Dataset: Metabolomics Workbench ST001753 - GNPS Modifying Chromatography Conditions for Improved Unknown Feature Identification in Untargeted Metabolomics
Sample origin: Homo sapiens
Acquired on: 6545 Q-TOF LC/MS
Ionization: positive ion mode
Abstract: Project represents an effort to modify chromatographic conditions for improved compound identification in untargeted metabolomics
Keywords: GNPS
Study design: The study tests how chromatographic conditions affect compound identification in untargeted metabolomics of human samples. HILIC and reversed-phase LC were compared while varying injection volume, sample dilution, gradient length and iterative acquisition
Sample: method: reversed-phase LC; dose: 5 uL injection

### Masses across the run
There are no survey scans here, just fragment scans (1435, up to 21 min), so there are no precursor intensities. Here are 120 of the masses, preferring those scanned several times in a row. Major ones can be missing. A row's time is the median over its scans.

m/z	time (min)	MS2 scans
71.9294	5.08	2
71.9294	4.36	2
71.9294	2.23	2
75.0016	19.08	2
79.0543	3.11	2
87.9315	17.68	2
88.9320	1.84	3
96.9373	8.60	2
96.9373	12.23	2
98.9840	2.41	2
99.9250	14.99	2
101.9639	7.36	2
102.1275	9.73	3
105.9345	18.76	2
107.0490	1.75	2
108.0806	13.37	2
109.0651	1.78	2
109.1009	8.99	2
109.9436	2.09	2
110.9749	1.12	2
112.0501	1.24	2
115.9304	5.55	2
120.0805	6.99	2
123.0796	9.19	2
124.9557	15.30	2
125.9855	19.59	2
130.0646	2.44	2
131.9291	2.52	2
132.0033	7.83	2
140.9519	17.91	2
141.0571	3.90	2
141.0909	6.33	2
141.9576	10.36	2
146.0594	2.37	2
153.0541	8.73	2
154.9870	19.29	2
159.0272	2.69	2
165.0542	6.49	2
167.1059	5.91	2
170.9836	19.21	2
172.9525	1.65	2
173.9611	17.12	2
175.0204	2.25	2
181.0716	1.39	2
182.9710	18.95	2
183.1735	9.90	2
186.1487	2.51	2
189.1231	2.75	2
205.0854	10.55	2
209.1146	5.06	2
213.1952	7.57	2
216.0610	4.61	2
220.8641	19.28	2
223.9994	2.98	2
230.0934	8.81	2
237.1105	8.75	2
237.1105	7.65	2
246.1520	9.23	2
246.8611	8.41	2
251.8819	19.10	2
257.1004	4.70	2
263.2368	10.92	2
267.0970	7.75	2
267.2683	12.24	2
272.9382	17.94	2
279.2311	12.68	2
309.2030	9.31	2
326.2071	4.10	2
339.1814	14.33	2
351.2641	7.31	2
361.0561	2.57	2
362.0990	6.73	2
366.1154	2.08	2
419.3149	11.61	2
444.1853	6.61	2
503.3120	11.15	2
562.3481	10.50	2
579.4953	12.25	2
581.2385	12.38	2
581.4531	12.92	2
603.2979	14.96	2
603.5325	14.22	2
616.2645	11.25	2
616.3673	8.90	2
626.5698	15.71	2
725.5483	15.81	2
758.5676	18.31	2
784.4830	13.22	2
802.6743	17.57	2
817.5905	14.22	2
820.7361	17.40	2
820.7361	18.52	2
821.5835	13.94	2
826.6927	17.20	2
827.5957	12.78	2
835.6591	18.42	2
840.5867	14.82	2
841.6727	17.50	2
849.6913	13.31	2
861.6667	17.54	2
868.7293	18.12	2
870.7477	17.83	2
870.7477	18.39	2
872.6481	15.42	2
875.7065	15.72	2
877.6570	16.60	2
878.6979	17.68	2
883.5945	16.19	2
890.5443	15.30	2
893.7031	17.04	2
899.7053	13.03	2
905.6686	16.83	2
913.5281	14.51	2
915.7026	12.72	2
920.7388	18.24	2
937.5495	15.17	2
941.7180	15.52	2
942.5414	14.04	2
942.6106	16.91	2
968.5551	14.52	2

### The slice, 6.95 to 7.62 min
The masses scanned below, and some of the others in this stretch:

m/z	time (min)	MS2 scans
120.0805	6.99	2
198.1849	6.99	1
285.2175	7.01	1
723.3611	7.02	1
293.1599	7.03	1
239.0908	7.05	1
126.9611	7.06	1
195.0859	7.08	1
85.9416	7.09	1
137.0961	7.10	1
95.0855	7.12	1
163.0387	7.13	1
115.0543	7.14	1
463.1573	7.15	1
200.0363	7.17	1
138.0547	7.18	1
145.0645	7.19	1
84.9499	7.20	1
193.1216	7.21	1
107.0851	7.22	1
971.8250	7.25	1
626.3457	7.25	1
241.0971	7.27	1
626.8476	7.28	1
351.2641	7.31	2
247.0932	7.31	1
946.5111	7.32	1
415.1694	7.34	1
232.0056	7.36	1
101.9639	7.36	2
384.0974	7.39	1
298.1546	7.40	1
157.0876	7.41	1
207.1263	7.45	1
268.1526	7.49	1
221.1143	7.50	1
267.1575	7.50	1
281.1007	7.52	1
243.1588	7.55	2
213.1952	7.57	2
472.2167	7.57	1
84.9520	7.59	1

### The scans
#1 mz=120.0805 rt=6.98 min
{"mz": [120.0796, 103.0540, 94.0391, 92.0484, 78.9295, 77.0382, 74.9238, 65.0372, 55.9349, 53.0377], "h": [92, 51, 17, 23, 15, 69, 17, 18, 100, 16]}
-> The ion is C8H10N+.

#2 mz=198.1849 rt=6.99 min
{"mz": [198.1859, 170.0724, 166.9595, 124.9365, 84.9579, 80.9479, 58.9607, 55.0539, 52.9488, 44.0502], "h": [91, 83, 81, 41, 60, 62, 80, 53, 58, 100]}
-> Likely formula C12H23NO ([M+H]+, ion C12H24NO+). Much of the strong signal is not assigned to this ion.

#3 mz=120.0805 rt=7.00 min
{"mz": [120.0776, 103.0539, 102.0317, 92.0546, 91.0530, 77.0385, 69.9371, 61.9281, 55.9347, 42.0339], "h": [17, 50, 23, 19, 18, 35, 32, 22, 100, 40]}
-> The ion is C8H10N+. Much of the strong signal is not assigned to this ion.

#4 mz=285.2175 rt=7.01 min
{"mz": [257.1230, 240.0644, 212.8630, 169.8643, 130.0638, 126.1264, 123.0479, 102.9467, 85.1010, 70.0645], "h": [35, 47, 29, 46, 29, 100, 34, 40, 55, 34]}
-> Best ion formula, uncertain: C15H29N2O3+. Much of the strong signal is not assigned to this ion.

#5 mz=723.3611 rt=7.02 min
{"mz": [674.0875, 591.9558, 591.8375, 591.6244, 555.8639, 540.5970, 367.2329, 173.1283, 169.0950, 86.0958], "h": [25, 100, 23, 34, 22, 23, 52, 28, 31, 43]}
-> Small ions: 86.0958 C5H12N+. Possible markers: 86.0958 (leucine or isoleucine immonium). No formula scored well. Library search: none.

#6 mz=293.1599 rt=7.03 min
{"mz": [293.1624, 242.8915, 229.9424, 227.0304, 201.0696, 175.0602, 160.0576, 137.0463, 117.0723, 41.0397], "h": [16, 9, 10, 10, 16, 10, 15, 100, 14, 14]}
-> Small ions: 41.0397 C3H5+. Tentative formulas, best first: C14H29O2S2+ 0.10. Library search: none.

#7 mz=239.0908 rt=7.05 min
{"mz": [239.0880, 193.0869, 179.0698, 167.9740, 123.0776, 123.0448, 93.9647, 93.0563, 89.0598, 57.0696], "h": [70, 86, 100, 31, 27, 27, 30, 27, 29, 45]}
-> Losses from the precursor: C2H4O2 to 179.0698. Tentative formulas, best first: C12H15O5+ 0.61. Top candidate: [M+H]+ of C12H14O5. Assuming C12H15O5+: peaks explained: 193.0869 C11H13O3+, 179.0698 C10H11O3+, 123.0448 C7H7O2+, 89.0598 C4H9O2+, 57.0696 C4H9+. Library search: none.

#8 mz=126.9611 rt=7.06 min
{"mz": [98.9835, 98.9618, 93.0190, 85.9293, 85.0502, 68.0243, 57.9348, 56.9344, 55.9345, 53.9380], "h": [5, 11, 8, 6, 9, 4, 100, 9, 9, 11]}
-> Reads as inorganic or metal-containing ion. (p = 0.80)

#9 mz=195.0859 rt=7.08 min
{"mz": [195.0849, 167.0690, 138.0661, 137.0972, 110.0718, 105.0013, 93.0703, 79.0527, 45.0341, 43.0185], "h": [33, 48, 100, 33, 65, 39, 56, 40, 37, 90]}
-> Small ions: 93.0703 C7H9+, 45.0341 C2H5O+, 43.0185 C2H3O+. No formula scored well. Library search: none.

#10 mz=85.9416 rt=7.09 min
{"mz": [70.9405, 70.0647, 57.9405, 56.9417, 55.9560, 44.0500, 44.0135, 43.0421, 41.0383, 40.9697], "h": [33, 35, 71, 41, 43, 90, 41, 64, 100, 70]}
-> No formula scored well. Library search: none.

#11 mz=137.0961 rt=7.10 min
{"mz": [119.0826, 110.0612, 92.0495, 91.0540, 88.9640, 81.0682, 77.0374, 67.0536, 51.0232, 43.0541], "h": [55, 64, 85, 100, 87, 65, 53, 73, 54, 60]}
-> Likely formula C9H12O ([M+H]+, ion C9H13O+).

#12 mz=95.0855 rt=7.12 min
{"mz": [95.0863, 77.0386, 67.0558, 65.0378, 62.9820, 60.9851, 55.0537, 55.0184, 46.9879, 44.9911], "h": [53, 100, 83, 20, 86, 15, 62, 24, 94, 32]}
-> Best ion formula, uncertain: C7H11+. This spectrum alone may not be enough to confirm it. Much of the strong signal is not assigned to this ion.

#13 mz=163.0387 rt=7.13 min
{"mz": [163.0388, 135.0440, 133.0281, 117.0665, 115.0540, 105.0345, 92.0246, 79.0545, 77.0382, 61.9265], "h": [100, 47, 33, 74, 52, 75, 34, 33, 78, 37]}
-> Likely formula C9H6O3 ([M+H]+, ion C9H7O3+).

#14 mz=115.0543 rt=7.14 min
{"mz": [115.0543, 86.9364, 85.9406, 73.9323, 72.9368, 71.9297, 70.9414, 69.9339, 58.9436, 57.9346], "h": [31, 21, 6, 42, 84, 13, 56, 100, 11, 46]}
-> Best ion formula, uncertain: C9H7+. May be an in-source fragment. Much of the strong signal is not assigned to this ion.

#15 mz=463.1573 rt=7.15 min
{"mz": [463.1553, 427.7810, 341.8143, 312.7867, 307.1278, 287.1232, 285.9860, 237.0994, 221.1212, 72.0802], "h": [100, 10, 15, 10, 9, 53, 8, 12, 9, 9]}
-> Best ion formula, uncertain: C21H28NaO10+.

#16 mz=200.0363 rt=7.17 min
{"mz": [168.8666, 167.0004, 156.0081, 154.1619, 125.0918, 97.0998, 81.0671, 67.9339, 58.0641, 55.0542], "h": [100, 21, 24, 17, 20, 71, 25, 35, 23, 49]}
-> Best ion formula, uncertain: C8H10NO3S+. This spectrum alone may not be enough to confirm it. Much of the strong signal is not assigned to this ion.

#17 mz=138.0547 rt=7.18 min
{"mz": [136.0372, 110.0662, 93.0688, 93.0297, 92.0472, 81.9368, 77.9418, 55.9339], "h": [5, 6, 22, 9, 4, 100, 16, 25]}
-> Best ion formula, uncertain: C7H8NO2+. Much of the strong signal is not assigned to this ion.

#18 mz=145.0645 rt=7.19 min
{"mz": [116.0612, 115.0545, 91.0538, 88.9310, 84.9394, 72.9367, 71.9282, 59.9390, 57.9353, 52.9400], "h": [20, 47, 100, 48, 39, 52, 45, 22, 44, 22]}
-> Likely formula C10H8O ([M+H]+, ion C10H9O+). Much of the strong signal is not assigned to this ion.

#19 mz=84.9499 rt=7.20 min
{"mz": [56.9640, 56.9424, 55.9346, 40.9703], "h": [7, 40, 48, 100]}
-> Reads as inorganic or metal-containing ion. (p = 0.80)

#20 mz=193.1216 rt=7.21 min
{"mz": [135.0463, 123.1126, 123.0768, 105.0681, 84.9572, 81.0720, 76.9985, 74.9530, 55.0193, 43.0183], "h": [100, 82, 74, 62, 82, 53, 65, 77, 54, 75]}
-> Best ion formula, uncertain: C12H17O2+. Much of the strong signal is not assigned to this ion.

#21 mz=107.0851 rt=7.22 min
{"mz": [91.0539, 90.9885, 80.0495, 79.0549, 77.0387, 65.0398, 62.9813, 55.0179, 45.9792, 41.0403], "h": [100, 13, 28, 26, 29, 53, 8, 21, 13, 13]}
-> Best ion formula, uncertain: C8H11+. This spectrum alone may not be enough to confirm it. (p = 0.80).
Annotated peaks:
- m/z 91.0539 C7H7+ loss of CH4
- m/z 79.0549 C6H7+ loss of C2H4
- m/z 77.0387 C6H5+ loss of C2H6

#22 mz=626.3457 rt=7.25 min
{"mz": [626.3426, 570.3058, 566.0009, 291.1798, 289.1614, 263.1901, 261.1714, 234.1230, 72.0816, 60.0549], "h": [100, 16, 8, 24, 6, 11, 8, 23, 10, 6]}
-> Small ions: 72.0816 C4H10N+. No formula scored well. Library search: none.

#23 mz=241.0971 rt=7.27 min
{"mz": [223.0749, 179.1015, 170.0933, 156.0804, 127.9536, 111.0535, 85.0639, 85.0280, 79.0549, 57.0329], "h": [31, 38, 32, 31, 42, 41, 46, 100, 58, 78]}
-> Best ion formula, uncertain: C14H13N2O2+. Much of the strong signal is not assigned to this ion.

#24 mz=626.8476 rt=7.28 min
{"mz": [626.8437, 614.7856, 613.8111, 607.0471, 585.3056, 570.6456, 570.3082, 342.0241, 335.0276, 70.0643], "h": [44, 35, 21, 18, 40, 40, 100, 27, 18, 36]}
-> Small ions: 70.0643 C4H8N+. Possible markers: 70.0643 (proline immonium). No formula scored well. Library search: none.

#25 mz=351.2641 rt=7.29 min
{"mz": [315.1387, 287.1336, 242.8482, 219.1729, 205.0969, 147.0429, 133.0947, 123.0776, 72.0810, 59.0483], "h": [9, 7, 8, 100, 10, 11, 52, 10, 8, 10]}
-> Best ion formula, uncertain: C20H35N2O3+. (p = 0.50).
Annotated peaks:
- m/z 219.1729 C15H23O+ loss of C5H12N2O2
- m/z 147.0429 C9H7O2+
- m/z 72.0810 C4H10N+
- m/z 59.0483 C3H7O+

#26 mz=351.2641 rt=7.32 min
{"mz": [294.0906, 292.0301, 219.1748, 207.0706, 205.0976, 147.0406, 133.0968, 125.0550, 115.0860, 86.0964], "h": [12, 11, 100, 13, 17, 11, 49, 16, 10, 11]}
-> Likely formula C20H34N2O3 ([M+H]+, ion C20H35N2O3+). (p = 0.74).
Annotated peaks:
- m/z 219.1748 C15H23O+ loss of C5H12N2O2
- m/z 133.0968 C5H13N2O2+
- m/z 115.0860 C5H11N2O+
- m/z 86.0964 C5H12N+

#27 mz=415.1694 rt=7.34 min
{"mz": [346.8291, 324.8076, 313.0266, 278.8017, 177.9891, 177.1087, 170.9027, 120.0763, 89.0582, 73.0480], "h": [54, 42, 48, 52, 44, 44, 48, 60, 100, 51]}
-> No formula scored well. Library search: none.

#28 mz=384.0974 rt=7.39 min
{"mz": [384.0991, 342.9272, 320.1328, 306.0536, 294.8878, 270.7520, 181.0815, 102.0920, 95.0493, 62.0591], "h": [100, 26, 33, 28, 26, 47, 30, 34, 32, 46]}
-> Small ions: 102.0920 C5H12NO+, 62.0591 C2H8NO+. No formula scored well. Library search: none.

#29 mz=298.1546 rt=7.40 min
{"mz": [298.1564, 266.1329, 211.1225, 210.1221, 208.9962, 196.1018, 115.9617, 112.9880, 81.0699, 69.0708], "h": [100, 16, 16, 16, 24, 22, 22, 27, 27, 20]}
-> Best ion formula, uncertain: C17H20N3O2+.

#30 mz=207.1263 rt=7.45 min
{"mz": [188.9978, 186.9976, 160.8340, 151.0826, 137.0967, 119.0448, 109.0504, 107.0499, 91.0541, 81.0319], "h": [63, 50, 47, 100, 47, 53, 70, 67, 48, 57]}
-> Small ions: 137.0967 C9H13O+. No formula scored well. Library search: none.

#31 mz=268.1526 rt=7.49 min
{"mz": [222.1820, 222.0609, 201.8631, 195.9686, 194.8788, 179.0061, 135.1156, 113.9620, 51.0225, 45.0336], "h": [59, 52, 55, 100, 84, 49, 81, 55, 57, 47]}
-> Small ions: 51.0225 C4H3+, 45.0336 C2H5O+. No formula scored well. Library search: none.

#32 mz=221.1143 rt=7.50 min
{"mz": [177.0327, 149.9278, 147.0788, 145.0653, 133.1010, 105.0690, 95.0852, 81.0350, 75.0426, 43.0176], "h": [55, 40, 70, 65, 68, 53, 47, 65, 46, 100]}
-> Small ions: 95.0852 C7H11+, 43.0176 C2H3O+. No formula scored well. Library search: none.

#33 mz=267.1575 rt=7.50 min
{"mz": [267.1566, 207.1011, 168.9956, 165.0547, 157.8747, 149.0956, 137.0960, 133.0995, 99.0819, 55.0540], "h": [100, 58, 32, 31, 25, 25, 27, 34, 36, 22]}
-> Best ion formula, uncertain: C15H23O4+. This spectrum alone may not be enough to confirm it.

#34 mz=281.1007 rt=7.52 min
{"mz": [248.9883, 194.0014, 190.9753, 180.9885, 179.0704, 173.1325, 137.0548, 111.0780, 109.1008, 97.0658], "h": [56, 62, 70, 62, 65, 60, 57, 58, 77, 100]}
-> Small ions: 109.1008 C8H13+, 97.0658 C6H9O+. No formula scored well. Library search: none.

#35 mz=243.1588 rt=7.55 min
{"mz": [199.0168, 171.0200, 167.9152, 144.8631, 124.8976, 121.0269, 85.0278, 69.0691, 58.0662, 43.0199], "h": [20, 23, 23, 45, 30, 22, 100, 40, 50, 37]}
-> Small ions: 85.0278 C4H5O2+, 69.0691 C5H9+, 58.0662 C3H8N+. No formula scored well. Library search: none.

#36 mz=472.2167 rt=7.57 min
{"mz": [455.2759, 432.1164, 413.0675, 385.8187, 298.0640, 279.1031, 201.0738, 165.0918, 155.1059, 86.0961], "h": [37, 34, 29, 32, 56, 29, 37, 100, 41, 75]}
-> Small ions: 86.0961 C5H12N+. Possible markers: 86.0961 (leucine or isoleucine immonium). No formula scored well. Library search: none.

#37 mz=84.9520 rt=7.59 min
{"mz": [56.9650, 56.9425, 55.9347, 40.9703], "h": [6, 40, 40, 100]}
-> Reads as inorganic or metal-containing ion. (p = 0.80)

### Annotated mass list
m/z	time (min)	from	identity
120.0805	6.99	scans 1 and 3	probably C8H10N+
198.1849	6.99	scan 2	probably C12H23NO [M+H]+ (the spectrum may be mixed)
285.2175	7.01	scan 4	tentatively C15H29N2O3+ (the spectrum may be mixed)
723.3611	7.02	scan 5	unknown
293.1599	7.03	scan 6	unknown
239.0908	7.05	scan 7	unknown
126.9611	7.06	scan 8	probably an inorganic or metal-containing ion
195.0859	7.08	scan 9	unknown
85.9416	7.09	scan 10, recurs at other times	unknown (perhaps background, or a peak's tail)
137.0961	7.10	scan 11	probably C9H12O [M+H]+
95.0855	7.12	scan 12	tentatively C7H11+ (the spectrum may be mixed)
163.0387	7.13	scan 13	probably C9H6O3 [M+H]+
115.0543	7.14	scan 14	tentatively C9H7+ (the spectrum may be mixed)
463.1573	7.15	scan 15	tentatively C21H28NaO10+
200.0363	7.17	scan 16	tentatively C8H10NO3S+ (the spectrum may be mixed)
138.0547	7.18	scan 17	tentatively C7H8NO2+ (the spectrum may be mixed)
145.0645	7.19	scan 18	probably C10H8O [M+H]+ (the spectrum may be mixed)
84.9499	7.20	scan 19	probably an inorganic or metal-containing ion
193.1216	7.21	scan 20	tentatively C12H17O2+ (the spectrum may be mixed)
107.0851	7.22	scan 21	tentatively C8H11+
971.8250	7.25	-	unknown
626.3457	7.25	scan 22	unknown
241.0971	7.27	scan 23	tentatively C14H13N2O2+ (the spectrum may be mixed)
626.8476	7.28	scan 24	unknown
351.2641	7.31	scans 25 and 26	probably C20H34N2O3 [M+H]+
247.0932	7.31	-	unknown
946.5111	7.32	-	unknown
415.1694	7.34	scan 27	unknown
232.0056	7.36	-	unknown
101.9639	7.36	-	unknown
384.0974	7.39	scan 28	unknown
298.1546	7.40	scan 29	tentatively C17H20N3O2+
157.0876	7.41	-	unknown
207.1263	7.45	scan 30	unknown
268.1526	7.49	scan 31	unknown
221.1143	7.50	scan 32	unknown
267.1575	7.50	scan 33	tentatively C15H23O4+
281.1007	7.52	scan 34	unknown
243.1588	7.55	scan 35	unknown
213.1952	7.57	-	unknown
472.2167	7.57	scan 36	unknown
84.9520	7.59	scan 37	probably an inorganic or metal-containing ion